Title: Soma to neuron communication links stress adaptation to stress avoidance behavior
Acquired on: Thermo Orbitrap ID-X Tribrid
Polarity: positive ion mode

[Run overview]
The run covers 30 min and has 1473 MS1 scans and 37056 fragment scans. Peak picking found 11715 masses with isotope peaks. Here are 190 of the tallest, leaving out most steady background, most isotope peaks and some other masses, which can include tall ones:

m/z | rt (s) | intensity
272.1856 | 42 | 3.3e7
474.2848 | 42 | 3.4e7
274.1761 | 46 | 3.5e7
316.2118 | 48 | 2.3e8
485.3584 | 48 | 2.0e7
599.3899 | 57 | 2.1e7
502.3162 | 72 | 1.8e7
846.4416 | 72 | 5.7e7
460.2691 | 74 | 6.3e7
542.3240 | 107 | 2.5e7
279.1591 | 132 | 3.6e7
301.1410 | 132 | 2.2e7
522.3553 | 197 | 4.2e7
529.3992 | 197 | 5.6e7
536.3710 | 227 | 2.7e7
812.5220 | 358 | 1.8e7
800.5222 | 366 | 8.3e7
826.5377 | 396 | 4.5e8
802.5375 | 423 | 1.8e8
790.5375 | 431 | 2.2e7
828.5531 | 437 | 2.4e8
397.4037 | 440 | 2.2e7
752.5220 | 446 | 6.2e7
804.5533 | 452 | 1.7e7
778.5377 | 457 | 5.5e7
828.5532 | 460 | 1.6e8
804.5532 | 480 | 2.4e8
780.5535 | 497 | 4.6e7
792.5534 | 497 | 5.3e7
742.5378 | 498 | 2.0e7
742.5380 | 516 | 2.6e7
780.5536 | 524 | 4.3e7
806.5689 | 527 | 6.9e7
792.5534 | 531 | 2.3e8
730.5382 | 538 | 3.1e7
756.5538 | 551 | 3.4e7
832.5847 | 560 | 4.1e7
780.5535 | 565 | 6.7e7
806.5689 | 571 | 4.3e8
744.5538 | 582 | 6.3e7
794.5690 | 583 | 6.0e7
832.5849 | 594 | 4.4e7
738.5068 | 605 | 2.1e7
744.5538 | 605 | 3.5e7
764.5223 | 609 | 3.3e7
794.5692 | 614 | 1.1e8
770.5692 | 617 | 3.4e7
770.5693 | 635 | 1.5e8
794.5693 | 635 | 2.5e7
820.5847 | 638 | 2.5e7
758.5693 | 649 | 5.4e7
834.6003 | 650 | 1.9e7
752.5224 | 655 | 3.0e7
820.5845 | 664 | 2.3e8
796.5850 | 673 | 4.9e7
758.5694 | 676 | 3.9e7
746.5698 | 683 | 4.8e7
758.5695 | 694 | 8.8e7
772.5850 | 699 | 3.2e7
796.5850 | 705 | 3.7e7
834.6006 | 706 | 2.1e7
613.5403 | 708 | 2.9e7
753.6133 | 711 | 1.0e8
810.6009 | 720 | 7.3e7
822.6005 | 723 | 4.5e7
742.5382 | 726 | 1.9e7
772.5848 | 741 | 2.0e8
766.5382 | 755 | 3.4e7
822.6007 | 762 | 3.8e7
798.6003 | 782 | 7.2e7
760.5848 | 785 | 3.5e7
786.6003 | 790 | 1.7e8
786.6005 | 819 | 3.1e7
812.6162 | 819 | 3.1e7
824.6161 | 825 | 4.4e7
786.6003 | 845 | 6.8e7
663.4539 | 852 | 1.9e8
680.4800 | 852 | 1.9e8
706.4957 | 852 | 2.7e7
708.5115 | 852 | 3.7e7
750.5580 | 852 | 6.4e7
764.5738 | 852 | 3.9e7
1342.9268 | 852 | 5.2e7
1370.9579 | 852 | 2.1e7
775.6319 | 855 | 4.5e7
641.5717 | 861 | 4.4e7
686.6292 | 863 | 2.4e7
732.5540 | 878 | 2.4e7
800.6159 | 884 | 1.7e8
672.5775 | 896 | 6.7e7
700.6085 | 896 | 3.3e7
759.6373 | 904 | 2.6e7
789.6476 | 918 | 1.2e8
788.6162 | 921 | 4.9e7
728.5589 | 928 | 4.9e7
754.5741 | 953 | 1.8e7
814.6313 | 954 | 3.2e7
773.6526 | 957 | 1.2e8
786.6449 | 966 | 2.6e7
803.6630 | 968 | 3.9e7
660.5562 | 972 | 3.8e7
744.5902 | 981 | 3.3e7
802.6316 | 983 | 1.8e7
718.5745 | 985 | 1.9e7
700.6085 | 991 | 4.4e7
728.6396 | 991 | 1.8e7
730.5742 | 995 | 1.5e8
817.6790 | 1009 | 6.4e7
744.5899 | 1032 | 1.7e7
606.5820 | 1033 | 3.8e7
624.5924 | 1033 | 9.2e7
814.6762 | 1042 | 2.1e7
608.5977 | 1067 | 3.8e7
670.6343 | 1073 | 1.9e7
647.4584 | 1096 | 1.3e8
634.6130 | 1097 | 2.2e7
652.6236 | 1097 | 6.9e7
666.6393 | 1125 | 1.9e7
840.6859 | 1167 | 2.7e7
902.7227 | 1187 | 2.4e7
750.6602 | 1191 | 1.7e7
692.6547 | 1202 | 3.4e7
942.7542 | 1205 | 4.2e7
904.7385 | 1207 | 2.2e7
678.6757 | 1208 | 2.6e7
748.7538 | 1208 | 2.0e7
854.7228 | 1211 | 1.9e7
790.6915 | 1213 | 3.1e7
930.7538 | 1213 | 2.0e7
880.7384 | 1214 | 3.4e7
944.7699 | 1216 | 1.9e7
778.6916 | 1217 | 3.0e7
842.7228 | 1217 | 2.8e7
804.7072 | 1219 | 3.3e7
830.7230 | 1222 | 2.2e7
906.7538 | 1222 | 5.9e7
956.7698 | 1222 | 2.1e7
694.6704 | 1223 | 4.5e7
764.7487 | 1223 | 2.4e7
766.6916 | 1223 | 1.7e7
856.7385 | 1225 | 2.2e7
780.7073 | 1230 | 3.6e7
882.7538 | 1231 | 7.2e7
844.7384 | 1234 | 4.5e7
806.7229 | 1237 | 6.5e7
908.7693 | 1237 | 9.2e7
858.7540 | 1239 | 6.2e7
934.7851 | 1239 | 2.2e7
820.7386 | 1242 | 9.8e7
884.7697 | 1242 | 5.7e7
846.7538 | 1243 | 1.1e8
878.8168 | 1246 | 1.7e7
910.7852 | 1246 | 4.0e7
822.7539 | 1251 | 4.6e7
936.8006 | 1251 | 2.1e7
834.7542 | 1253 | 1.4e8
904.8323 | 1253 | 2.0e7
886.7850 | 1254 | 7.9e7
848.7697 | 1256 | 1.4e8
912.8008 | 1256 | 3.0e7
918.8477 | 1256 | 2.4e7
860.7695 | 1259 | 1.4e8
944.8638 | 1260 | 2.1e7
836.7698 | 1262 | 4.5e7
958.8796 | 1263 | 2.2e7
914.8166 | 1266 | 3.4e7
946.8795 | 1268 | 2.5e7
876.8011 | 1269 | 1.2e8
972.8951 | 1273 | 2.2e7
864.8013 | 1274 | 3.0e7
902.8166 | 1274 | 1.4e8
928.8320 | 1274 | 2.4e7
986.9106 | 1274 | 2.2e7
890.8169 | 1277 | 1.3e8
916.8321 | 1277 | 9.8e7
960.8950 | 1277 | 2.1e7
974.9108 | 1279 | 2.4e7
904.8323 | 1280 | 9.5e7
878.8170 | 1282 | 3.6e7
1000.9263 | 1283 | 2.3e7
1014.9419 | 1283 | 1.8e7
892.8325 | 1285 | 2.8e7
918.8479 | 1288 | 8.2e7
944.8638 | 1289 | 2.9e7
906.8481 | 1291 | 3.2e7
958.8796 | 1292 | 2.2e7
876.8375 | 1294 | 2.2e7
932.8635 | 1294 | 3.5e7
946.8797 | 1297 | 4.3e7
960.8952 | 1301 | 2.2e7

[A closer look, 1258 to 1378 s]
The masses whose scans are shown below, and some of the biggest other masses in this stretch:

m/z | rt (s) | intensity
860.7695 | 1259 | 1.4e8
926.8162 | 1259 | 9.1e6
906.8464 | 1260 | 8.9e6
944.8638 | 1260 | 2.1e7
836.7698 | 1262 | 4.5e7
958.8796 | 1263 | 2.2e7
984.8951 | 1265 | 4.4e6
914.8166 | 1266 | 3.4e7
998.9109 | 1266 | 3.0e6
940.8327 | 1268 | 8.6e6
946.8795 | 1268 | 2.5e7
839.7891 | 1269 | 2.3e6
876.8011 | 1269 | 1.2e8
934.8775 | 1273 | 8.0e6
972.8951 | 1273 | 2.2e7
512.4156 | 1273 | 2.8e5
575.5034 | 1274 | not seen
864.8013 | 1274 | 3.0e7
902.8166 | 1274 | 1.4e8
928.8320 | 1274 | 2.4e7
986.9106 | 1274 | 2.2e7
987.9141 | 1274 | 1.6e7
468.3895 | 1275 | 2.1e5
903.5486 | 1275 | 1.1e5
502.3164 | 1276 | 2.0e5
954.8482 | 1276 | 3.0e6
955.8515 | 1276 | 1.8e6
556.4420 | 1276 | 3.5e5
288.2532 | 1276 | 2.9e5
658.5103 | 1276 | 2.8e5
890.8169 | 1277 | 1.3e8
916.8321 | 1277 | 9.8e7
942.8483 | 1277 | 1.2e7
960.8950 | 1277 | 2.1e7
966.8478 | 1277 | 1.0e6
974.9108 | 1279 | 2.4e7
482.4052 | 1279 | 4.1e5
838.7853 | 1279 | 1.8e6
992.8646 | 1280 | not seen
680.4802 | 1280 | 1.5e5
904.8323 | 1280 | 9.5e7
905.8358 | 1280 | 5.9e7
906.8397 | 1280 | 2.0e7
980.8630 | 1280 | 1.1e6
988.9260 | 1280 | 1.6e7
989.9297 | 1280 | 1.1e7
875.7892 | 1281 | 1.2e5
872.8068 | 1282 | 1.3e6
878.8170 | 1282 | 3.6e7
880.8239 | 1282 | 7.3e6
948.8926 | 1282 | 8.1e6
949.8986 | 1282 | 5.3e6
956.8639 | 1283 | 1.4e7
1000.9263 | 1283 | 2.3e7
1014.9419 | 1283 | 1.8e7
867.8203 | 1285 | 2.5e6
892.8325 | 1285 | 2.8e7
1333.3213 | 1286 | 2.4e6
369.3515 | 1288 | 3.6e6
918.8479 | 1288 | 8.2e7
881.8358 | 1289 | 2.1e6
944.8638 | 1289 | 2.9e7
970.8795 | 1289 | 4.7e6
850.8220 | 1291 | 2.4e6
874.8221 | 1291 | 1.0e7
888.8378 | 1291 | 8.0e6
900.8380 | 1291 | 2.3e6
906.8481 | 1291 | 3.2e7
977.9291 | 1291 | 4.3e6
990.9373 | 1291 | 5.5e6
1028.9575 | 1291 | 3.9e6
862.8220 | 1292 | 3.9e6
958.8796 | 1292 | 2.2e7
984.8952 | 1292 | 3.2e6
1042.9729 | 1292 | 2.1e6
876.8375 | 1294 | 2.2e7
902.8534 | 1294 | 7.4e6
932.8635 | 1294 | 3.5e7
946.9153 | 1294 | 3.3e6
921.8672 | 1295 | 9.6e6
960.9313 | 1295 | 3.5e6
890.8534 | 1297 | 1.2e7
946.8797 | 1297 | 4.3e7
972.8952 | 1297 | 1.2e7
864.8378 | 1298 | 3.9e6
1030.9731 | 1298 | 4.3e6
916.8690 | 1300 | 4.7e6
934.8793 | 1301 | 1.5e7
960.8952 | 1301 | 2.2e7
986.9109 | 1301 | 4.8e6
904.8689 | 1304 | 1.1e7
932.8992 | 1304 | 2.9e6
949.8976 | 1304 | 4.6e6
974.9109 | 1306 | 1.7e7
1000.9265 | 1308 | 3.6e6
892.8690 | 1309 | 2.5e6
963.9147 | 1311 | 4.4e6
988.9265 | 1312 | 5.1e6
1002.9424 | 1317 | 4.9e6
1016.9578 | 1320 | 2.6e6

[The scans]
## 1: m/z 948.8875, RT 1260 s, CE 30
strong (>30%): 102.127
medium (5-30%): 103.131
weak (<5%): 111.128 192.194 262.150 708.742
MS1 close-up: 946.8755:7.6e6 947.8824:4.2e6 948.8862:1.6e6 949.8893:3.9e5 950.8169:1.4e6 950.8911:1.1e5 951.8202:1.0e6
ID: Tentative composition C60H116NO6+. The selected precursor is its M+2 isotope peak. Confidence 0.59.

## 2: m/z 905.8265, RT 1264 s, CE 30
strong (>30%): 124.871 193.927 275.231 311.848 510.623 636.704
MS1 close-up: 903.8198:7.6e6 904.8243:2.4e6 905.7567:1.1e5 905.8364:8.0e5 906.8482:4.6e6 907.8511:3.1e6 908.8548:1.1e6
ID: Tentative composition C56H109N2O6+. This ion alone may not settle the call.

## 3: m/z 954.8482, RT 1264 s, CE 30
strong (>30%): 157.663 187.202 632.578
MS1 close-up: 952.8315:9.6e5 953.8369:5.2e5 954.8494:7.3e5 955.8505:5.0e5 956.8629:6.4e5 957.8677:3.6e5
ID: Tentative composition C61H112NO6+. This scan alone may not settle the call. Some main peaks are unassigned, so the spectrum may be mixed.

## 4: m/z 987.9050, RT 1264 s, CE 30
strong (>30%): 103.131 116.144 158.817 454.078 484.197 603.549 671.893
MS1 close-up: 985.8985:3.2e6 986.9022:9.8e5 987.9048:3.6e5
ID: Tentative composition C62H119N2O6+. This ion alone may not settle the call.

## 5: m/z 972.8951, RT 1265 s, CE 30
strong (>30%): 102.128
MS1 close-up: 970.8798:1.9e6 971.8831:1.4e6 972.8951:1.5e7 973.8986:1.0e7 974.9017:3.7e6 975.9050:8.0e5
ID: Tentative composition C62H118NO6+. Confidence 0.65.

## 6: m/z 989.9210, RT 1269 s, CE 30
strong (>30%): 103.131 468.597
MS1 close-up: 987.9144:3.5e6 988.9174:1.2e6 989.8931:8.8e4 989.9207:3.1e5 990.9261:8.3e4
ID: Tentative composition C62H121N2O6+. This ion alone may not settle the call. Some main peaks are unassigned, so the spectrum may be mixed.

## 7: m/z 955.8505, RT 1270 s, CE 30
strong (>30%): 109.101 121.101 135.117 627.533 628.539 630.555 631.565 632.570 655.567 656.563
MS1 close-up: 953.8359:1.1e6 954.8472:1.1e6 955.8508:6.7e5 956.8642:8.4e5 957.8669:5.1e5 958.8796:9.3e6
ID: Tentative composition C61H112NO6+. The selected precursor is its M+1 isotope peak.

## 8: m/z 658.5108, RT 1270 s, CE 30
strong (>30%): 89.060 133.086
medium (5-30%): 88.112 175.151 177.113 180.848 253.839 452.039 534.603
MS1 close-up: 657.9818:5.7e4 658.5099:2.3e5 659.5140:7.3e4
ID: Tentative composition C33H72NO11+. Confidence 0.63.
Ranked candidates for C33H68O11 [M+NH4]+:
  C13-Alcohol-10-ethoxylate, CCCCCCCCCCCCCOCCOCCOCCOCCOCCOCCOCCOCCOCCOCCO, p=16%
  other, p=84%
Peaks:
  177.113 = C8H17O4+
  133.086 = C6H13O3+
  89.060 = C4H9O2+

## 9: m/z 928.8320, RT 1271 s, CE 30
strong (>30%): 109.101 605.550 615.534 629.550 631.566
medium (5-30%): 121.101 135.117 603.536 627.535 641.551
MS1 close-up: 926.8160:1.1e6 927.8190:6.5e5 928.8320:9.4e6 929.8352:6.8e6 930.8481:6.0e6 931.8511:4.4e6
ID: triacylglycerol; TG 56:4; C59H106O6; [M+NH4]+.
Peaks:
  641.551 = C42H73O4+
  631.566 = C41H75O4+
  629.550 = C41H73O4+
  627.535 = C41H71O4+
  615.534 = C40H71O4+
  605.550 = C39H73O4+
  135.117 = C10H15+
  121.101 = C9H13+
  109.101 = C8H13+

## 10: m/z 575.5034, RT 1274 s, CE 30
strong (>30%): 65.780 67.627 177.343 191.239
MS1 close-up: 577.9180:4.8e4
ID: Tentative composition C37H67O4+. This scan alone may not settle the call. Some main peaks are unassigned, so the spectrum may be mixed.

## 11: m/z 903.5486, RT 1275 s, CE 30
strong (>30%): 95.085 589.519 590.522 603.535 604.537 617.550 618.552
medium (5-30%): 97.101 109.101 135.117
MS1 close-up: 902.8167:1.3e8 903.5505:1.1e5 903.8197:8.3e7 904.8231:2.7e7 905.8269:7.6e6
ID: Fragments with one fitting formula: 135.117 C10H15+, 109.101 C8H13+, 97.101 C7H13+, 95.085 C7H11+. The spectrum may be mixed.

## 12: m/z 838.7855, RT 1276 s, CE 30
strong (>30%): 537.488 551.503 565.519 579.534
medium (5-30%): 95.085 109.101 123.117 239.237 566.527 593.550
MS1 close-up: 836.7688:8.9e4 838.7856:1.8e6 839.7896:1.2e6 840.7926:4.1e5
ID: [M+NH4]+ of TG 49:0, C52H100O6 (rule-based lipid annotation).
Peaks:
  593.550 = C38H73O4+
  579.534 = C37H71O4+
  565.519 = C36H69O4+
  551.503 = C35H67O4+
  537.488 = C34H65O4+
  239.237 = C16H31O+
  123.117 = C9H15+
  109.101 = C8H13+
  95.085 = C7H11+

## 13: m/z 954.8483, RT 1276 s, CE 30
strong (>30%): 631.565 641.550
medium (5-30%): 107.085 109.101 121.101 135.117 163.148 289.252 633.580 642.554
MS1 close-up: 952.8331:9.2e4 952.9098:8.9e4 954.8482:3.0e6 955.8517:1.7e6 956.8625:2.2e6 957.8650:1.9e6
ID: triacylglycerol; TG 58:5; C61H108O6; [M+NH4]+.
Peaks:
  641.550 = C42H73O4+
  633.580 = C41H77O4+
  631.565 = C41H75O4+
  289.252 = C20H33O+
  163.148 = C12H19+
  135.117 = C10H15+
  121.101 = C9H13+
  109.101 = C8H13+
  107.085 = C8H11+

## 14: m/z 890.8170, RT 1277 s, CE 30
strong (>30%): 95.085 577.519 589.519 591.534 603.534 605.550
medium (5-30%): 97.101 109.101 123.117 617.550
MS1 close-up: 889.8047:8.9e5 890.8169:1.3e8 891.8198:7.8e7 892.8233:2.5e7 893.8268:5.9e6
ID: [M+NH4]+ of TG 53:2, C56H104O6 (rule-based lipid annotation).
Peaks:
  617.550 = C40H73O4+
  605.550 = C39H73O4+
  603.534 = C39H71O4+
  591.534 = C38H71O4+
  589.519 = C38H69O4+
  577.519 = C37H69O4+
  123.117 = C9H15+
  109.101 = C8H13+
  97.101 = C7H13+
  95.085 = C7H11+

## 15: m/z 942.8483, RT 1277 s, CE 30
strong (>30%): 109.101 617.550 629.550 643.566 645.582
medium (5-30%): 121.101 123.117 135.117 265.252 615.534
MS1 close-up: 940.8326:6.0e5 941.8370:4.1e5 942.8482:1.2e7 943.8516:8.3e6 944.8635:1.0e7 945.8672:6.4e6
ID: Lipid: TG 57:4 (C60H108O6, [M+NH4]+).
Peaks:
  645.582 = C42H77O4+
  643.566 = C42H75O4+
  629.550 = C41H73O4+
  617.550 = C40H73O4+
  615.534 = C40H71O4+
  265.252 = C18H33O+
  135.117 = C10H15+
  123.117 = C9H15+
  121.101 = C9H13+
  109.101 = C8H13+

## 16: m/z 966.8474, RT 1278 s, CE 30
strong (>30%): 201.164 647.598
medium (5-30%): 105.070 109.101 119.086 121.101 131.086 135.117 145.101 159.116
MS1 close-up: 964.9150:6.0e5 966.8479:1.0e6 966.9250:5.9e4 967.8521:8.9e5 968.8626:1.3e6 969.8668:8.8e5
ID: Likely formula C62H108O6 ([M+NH4]+, ion C62H112NO6+). Confidence 1.00. Likely class: Glycerolipids.
Peaks:
  647.598 = C42H79O4+
  201.164 = C15H21+
  159.116 = C12H15+
  145.101 = C11H13+
  135.117 = C10H15+
  131.086 = C10H11+
  121.101 = C9H13+
  119.086 = C9H11+
  109.101 = C8H13+
  105.070 = C8H9+

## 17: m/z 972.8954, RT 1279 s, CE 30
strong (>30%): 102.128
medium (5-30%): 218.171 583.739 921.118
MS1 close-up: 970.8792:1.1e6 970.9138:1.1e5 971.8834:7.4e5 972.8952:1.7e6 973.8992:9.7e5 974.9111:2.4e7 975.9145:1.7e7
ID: Tentative composition C62H118NO6+. Confidence 0.89.

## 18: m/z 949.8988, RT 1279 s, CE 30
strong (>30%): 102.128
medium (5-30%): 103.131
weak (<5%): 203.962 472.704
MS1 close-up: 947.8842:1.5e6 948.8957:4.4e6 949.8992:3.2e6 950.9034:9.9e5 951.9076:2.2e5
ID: The ion is C60H118NO6+. The selected precursor is its M+1 isotope peak. Confidence 0.93.

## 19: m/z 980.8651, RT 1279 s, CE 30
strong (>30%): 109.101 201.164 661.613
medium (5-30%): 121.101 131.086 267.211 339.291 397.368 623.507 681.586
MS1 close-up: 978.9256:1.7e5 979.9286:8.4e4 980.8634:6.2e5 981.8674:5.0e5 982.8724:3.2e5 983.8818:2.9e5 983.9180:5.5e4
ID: The ion is C63H114NO6+. Confidence 0.99. Likely class: Glycerolipids.
Peaks:
  661.613 = C43H81O4+
  397.368 = C25H49O3+
  339.291 = C24H37N+•
  201.164 = C15H21+
  131.086 = C10H11+
  121.101 = C9H13+
  109.101 = C8H13+

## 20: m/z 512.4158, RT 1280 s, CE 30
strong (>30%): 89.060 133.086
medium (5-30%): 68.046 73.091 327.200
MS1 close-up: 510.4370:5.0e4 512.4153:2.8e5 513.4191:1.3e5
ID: Likely formula C26H54O8 ([M+NH4]+, ion C26H58NO8+). Confidence 0.72. Likely class: Organooxygen compounds.
Ranked candidates for C26H54O8 [M+NH4]+:
  Dodecylheptaglycol, CCCCCCCCCCCCOCCOCCOCCOCCOCCOCCOCCO, p=34%
  CCCCCCOCCOCCOCCOCCOCCOCCOCCOCCCCCC, p=14%
  CCCCCCCOCCOCCOCCOCCOCCOCCOCCOCCCCC, p=9%
  other, p=43%
Peaks:
  327.200 = C14H31O8+ (C12H27N lost)
  133.086 = C6H13O3+
  89.060 = C4H9O2+

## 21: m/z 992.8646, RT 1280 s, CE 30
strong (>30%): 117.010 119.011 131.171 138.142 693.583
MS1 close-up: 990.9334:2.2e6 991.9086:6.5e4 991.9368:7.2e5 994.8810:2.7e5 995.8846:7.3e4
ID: Tentative composition C64H114NO6+. Some main peaks are unassigned, so the spectrum may be mixed.

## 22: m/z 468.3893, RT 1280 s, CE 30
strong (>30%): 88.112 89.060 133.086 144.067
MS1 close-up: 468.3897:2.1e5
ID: Tentative composition C24H54NO7+. This scan alone may not settle the call. Confidence 0.82.

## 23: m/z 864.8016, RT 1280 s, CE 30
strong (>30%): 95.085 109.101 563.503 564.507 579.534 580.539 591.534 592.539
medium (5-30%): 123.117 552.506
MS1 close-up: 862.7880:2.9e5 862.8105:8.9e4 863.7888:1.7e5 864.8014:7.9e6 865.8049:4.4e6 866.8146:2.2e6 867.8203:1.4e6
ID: Level 3: TG 51:1 | C54H102O6 | [M+NH4]+.
Peaks:
  591.534 = C38H71O4+
  579.534 = C37H71O4+
  563.503 = C36H67O4+
  123.117 = C9H15+
  109.101 = C8H13+
  95.085 = C7H11+

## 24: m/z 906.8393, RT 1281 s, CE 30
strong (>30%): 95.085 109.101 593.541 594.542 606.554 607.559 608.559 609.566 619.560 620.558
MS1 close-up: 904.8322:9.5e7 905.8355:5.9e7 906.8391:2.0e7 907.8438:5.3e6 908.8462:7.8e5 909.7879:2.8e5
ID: Tentative composition C57H110NO6+. The selected precursor is its M+2 isotope peak.

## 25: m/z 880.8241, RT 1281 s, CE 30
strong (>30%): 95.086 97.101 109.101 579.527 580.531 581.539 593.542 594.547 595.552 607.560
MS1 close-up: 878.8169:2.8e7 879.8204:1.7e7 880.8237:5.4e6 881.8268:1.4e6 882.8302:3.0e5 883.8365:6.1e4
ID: Tentative composition C55H108NO6+. The selected precursor is its M+2 isotope peak.

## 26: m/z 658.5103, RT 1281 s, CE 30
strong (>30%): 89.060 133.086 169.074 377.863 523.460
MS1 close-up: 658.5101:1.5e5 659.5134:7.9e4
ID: Tentative composition C33H72NO11+. Confidence 0.63.
Peaks:
  169.074 = C8H11NO3+•
  133.086 = C6H13O3+
  89.060 = C4H9O2+

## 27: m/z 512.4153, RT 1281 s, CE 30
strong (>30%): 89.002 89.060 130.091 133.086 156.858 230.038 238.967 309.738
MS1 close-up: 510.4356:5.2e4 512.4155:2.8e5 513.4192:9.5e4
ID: Tentative composition C26H58NO8+.

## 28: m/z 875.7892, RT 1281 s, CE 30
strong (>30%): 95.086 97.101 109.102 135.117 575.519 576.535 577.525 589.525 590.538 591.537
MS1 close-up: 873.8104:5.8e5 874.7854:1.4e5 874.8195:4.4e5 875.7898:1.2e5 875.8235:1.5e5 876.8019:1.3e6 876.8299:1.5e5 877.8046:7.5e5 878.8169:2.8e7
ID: The ion is C55H104NO6+. The selected precursor is its M+1 isotope peak. Confidence 0.94. The spectrum may be mixed.

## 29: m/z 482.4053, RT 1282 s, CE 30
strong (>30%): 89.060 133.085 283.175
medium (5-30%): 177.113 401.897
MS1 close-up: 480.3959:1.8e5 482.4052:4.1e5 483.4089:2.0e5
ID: [M+NH4]+ of C25H52O7; a weak lead is CCCCCCCCCCCCCOCCOCCOCCOCCOCCOCCO or something close to it. Confidence 0.52. Likely class: Organooxygen compounds.
Ranked candidates for C25H52O7 [M+NH4]+:
  CCCCCCCCCCCCCOCCOCCOCCOCCOCCOCCO, p=32%
  other, p=68%
Peaks:
  283.175 = C12H27O7+ (C13H29N lost)

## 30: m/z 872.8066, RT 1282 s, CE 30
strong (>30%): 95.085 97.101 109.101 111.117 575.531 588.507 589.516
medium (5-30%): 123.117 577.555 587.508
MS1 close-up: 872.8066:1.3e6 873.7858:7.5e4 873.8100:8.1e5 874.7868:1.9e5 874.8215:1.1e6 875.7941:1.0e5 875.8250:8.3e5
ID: Likely formula C56H102O5 ([M+NH4]+, ion C56H106NO5+). Confidence 0.96. Likely class: Glycerolipids.
Peaks:
  589.516 = C38H69O4+
  577.555 = C38H73O3+
  123.117 = C9H15+
  111.117 = C8H15+
  109.101 = C8H13+
  97.101 = C7H13+
  95.085 = C7H11+

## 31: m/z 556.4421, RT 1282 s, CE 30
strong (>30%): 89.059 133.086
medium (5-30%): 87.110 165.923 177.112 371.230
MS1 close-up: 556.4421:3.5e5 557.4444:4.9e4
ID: [M+NH4]+ of C28H58O9; probably Octaethylene glycol monododecyl ether, CCCCCCCCCCCCOCCOCCOCCOCCOCCOCCOCCOCCO or a near isomer. Confidence 0.74.
Peaks:
  177.112 = C8H17O4+
  133.086 = C6H13O3+
  89.059 = C4H9O2+

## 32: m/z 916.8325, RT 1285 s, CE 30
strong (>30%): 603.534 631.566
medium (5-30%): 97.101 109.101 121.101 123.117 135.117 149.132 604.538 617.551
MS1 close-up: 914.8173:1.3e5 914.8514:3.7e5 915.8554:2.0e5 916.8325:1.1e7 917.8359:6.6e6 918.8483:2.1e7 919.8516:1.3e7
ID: Lipid: TG 55:3 (C58H106O6, [M+NH4]+).
Peaks:
  631.566 = C41H75O4+
  617.551 = C40H73O4+
  603.534 = C39H71O4+
  149.132 = C11H17+
  135.117 = C10H15+
  123.117 = C9H15+
  121.101 = C9H13+
  109.101 = C8H13+
  97.101 = C7H13+

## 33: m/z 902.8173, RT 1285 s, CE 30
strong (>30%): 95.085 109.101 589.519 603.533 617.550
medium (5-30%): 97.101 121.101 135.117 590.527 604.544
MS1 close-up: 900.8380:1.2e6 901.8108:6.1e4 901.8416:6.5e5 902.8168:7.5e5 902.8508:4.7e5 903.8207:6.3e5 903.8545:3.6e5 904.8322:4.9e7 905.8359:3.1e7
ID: triacylglycerol; TG 54:3; C57H104O6; [M+NH4]+. Sum composition; the individual chains are not resolved.
Peaks:
  617.550 = C40H73O4+
  603.533 = C39H71O4+
  590.527 = C38H70O4+•
  589.519 = C38H69O4+
  135.117 = C10H15+
  121.101 = C9H13+
  109.101 = C8H13+
  97.101 = C7H13+
  95.085 = C7H11+

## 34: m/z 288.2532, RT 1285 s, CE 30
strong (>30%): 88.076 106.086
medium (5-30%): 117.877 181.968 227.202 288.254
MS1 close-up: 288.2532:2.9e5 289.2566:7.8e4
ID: Lauryl diethanolamide, CCCCCCCCCCCC(=O)N(CCO)CCO or a close isomer (C16H33NO3, [M+H]+). Confidence 0.98.
Ranked candidates for C16H33NO3 [M+H]+:
  Lauryl diethanolamide, CCCCCCCCCCCC(=O)N(CCO)CCO, p=16%
  other, p=84%
Peaks:
  288.254 = C16H34NO3+ (precursor)
  106.086 = C4H12NO2+ (C12H22O lost)
  88.076 = C4H10NO+

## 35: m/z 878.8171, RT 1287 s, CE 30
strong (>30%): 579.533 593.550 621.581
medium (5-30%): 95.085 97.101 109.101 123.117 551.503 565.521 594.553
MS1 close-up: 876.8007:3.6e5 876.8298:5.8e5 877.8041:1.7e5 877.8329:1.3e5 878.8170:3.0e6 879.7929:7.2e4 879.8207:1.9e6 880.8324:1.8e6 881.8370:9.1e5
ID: Likely formula C55H104O6 ([M+NH4]+, ion C55H108NO6+). Confidence 0.94.
Peaks:
  621.581 = C40H77O4+
  593.550 = C38H73O4+
  579.533 = C37H71O4+
  551.503 = C35H67O4+
  123.117 = C9H15+
  109.101 = C8H13+
  97.101 = C7H13+
  95.085 = C7H11+

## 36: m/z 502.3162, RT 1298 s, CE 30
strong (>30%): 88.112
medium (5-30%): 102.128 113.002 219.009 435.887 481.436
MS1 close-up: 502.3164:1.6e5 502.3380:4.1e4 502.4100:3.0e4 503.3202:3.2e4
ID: Fragments with one fitting formula: 102.128 C6H16N+, 88.112 C5H14N+.

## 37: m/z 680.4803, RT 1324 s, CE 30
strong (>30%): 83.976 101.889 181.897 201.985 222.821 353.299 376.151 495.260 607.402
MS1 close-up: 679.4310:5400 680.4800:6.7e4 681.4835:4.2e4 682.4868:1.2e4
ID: Tentative composition C42H67NO4P+. This scan alone may not settle the call. Some main peaks are unassigned, so the spectrum may be mixed.

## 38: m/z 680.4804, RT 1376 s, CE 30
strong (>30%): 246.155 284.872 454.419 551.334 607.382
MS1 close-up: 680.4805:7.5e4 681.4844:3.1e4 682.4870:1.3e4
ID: Tentative composition C42H67NO4P+. This scan alone may not settle the call.

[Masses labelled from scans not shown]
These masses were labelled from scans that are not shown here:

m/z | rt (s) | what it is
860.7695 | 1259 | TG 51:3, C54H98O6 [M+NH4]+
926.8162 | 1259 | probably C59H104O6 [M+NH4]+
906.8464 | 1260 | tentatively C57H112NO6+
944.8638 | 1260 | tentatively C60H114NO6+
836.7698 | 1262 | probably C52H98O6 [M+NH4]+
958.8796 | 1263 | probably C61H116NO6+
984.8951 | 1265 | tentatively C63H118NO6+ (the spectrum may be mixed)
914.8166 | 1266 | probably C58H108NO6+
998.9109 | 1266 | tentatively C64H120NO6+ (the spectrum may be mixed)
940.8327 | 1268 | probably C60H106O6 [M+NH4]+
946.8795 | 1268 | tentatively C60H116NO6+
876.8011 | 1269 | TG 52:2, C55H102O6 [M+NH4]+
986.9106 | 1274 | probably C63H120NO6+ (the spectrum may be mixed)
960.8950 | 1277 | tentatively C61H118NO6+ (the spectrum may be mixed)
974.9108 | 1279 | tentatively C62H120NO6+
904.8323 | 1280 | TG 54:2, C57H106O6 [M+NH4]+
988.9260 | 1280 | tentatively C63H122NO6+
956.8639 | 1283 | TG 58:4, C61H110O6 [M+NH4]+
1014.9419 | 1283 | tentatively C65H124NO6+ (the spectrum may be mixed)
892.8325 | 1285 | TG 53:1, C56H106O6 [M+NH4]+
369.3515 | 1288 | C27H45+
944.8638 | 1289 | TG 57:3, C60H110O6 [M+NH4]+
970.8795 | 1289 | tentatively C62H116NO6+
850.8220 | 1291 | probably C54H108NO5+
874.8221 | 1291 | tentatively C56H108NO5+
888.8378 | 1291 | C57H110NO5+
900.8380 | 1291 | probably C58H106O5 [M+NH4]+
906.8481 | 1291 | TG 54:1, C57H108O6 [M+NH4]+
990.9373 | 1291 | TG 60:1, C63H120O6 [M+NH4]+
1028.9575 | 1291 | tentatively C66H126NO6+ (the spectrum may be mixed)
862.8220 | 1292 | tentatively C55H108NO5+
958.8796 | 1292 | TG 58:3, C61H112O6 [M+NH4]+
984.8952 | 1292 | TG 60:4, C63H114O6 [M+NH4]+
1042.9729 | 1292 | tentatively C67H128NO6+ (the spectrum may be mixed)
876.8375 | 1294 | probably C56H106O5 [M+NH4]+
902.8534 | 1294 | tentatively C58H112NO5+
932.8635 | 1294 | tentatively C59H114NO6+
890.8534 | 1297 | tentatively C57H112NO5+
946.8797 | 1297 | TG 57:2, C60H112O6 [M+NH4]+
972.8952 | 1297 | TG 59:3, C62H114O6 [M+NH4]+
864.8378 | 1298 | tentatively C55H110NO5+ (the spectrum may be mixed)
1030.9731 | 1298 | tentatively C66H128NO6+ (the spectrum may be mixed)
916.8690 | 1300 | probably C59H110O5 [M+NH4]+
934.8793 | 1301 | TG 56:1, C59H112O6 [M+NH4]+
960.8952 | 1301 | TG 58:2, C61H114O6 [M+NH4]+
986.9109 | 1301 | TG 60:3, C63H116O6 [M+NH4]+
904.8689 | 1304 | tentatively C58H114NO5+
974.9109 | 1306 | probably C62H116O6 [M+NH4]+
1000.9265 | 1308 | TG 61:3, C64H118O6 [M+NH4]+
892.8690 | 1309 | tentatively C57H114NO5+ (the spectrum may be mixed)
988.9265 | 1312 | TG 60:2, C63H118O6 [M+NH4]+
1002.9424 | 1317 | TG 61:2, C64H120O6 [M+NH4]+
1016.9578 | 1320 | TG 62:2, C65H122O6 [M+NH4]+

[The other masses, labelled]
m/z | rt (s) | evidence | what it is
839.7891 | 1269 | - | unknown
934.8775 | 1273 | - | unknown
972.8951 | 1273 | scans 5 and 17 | tentatively C62H118NO6+
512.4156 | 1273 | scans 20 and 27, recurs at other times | probably C26H54O8 [M+NH4]+ (perhaps background, or a peak's tail)
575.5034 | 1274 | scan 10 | tentatively C37H67O4+ (the spectrum may be mixed) (not in the survey scan, so doubtful)
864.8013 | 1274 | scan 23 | TG 51:1, C54H102O6 [M+NH4]+
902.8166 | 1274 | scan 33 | TG 54:3, C57H104O6 [M+NH4]+
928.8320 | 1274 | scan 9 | TG 56:4, C59H106O6 [M+NH4]+
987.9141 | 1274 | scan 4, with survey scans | probably an isotope peak of 986.9106, and not the ion that its scan alone suggests
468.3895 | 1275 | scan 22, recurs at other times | tentatively C24H54NO7+ (perhaps background, or a peak's tail)
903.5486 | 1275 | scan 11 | unknown
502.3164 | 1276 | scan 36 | unknown
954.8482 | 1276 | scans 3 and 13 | TG 58:5, C61H108O6 [M+NH4]+
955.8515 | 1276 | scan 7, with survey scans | probably an isotope peak of 954.8482
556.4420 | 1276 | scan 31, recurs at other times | likely Octaethylene glycol monododecyl ether or an isomer, C28H58O9 [M+NH4]+, usually a lab contaminant (perhaps background, or a peak's tail)
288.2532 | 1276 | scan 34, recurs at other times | Lauryl diethanolamide or an isomer, C16H33NO3 [M+H]+, usually a lab contaminant (perhaps background, or a peak's tail)
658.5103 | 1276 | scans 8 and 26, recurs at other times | tentatively C33H72NO11+ (perhaps background, or a peak's tail)
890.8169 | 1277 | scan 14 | TG 53:2, C56H104O6 [M+NH4]+
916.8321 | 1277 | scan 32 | TG 55:3, C58H106O6 [M+NH4]+
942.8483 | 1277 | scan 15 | TG 57:4, C60H108O6 [M+NH4]+
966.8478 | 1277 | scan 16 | probably C62H108O6 [M+NH4]+
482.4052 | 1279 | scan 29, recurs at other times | tentatively CCCCCCCCCCCCCOCCOCCOCCOCCOCCOCCO or an isomer, C25H52O7 [M+NH4]+, usually a lab contaminant (perhaps background, or a peak's tail)
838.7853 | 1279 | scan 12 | TG 49:0, C52H100O6 [M+NH4]+
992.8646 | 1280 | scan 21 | tentatively C64H114NO6+ (the spectrum may be mixed) (not in the survey scan, so doubtful)
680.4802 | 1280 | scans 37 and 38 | tentatively C42H67NO4P+ (the spectrum may be mixed)
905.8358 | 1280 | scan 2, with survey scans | probably an isotope peak of 904.8323, and not the ion that its scan alone suggests
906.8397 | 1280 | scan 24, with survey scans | probably an isotope peak of 904.8323
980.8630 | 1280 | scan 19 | C63H114NO6+
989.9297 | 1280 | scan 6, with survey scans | probably an isotope peak of 988.9260, and not the ion that its scan alone suggests
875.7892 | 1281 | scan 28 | perhaps an isotope peak of C55H104NO6+
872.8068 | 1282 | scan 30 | probably C56H102O5 [M+NH4]+
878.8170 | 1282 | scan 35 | probably C55H104O6 [M+NH4]+
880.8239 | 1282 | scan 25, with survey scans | probably an isotope peak of 878.8170
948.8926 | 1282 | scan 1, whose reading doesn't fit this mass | unknown
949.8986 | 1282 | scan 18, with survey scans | probably an isotope peak of 948.8926
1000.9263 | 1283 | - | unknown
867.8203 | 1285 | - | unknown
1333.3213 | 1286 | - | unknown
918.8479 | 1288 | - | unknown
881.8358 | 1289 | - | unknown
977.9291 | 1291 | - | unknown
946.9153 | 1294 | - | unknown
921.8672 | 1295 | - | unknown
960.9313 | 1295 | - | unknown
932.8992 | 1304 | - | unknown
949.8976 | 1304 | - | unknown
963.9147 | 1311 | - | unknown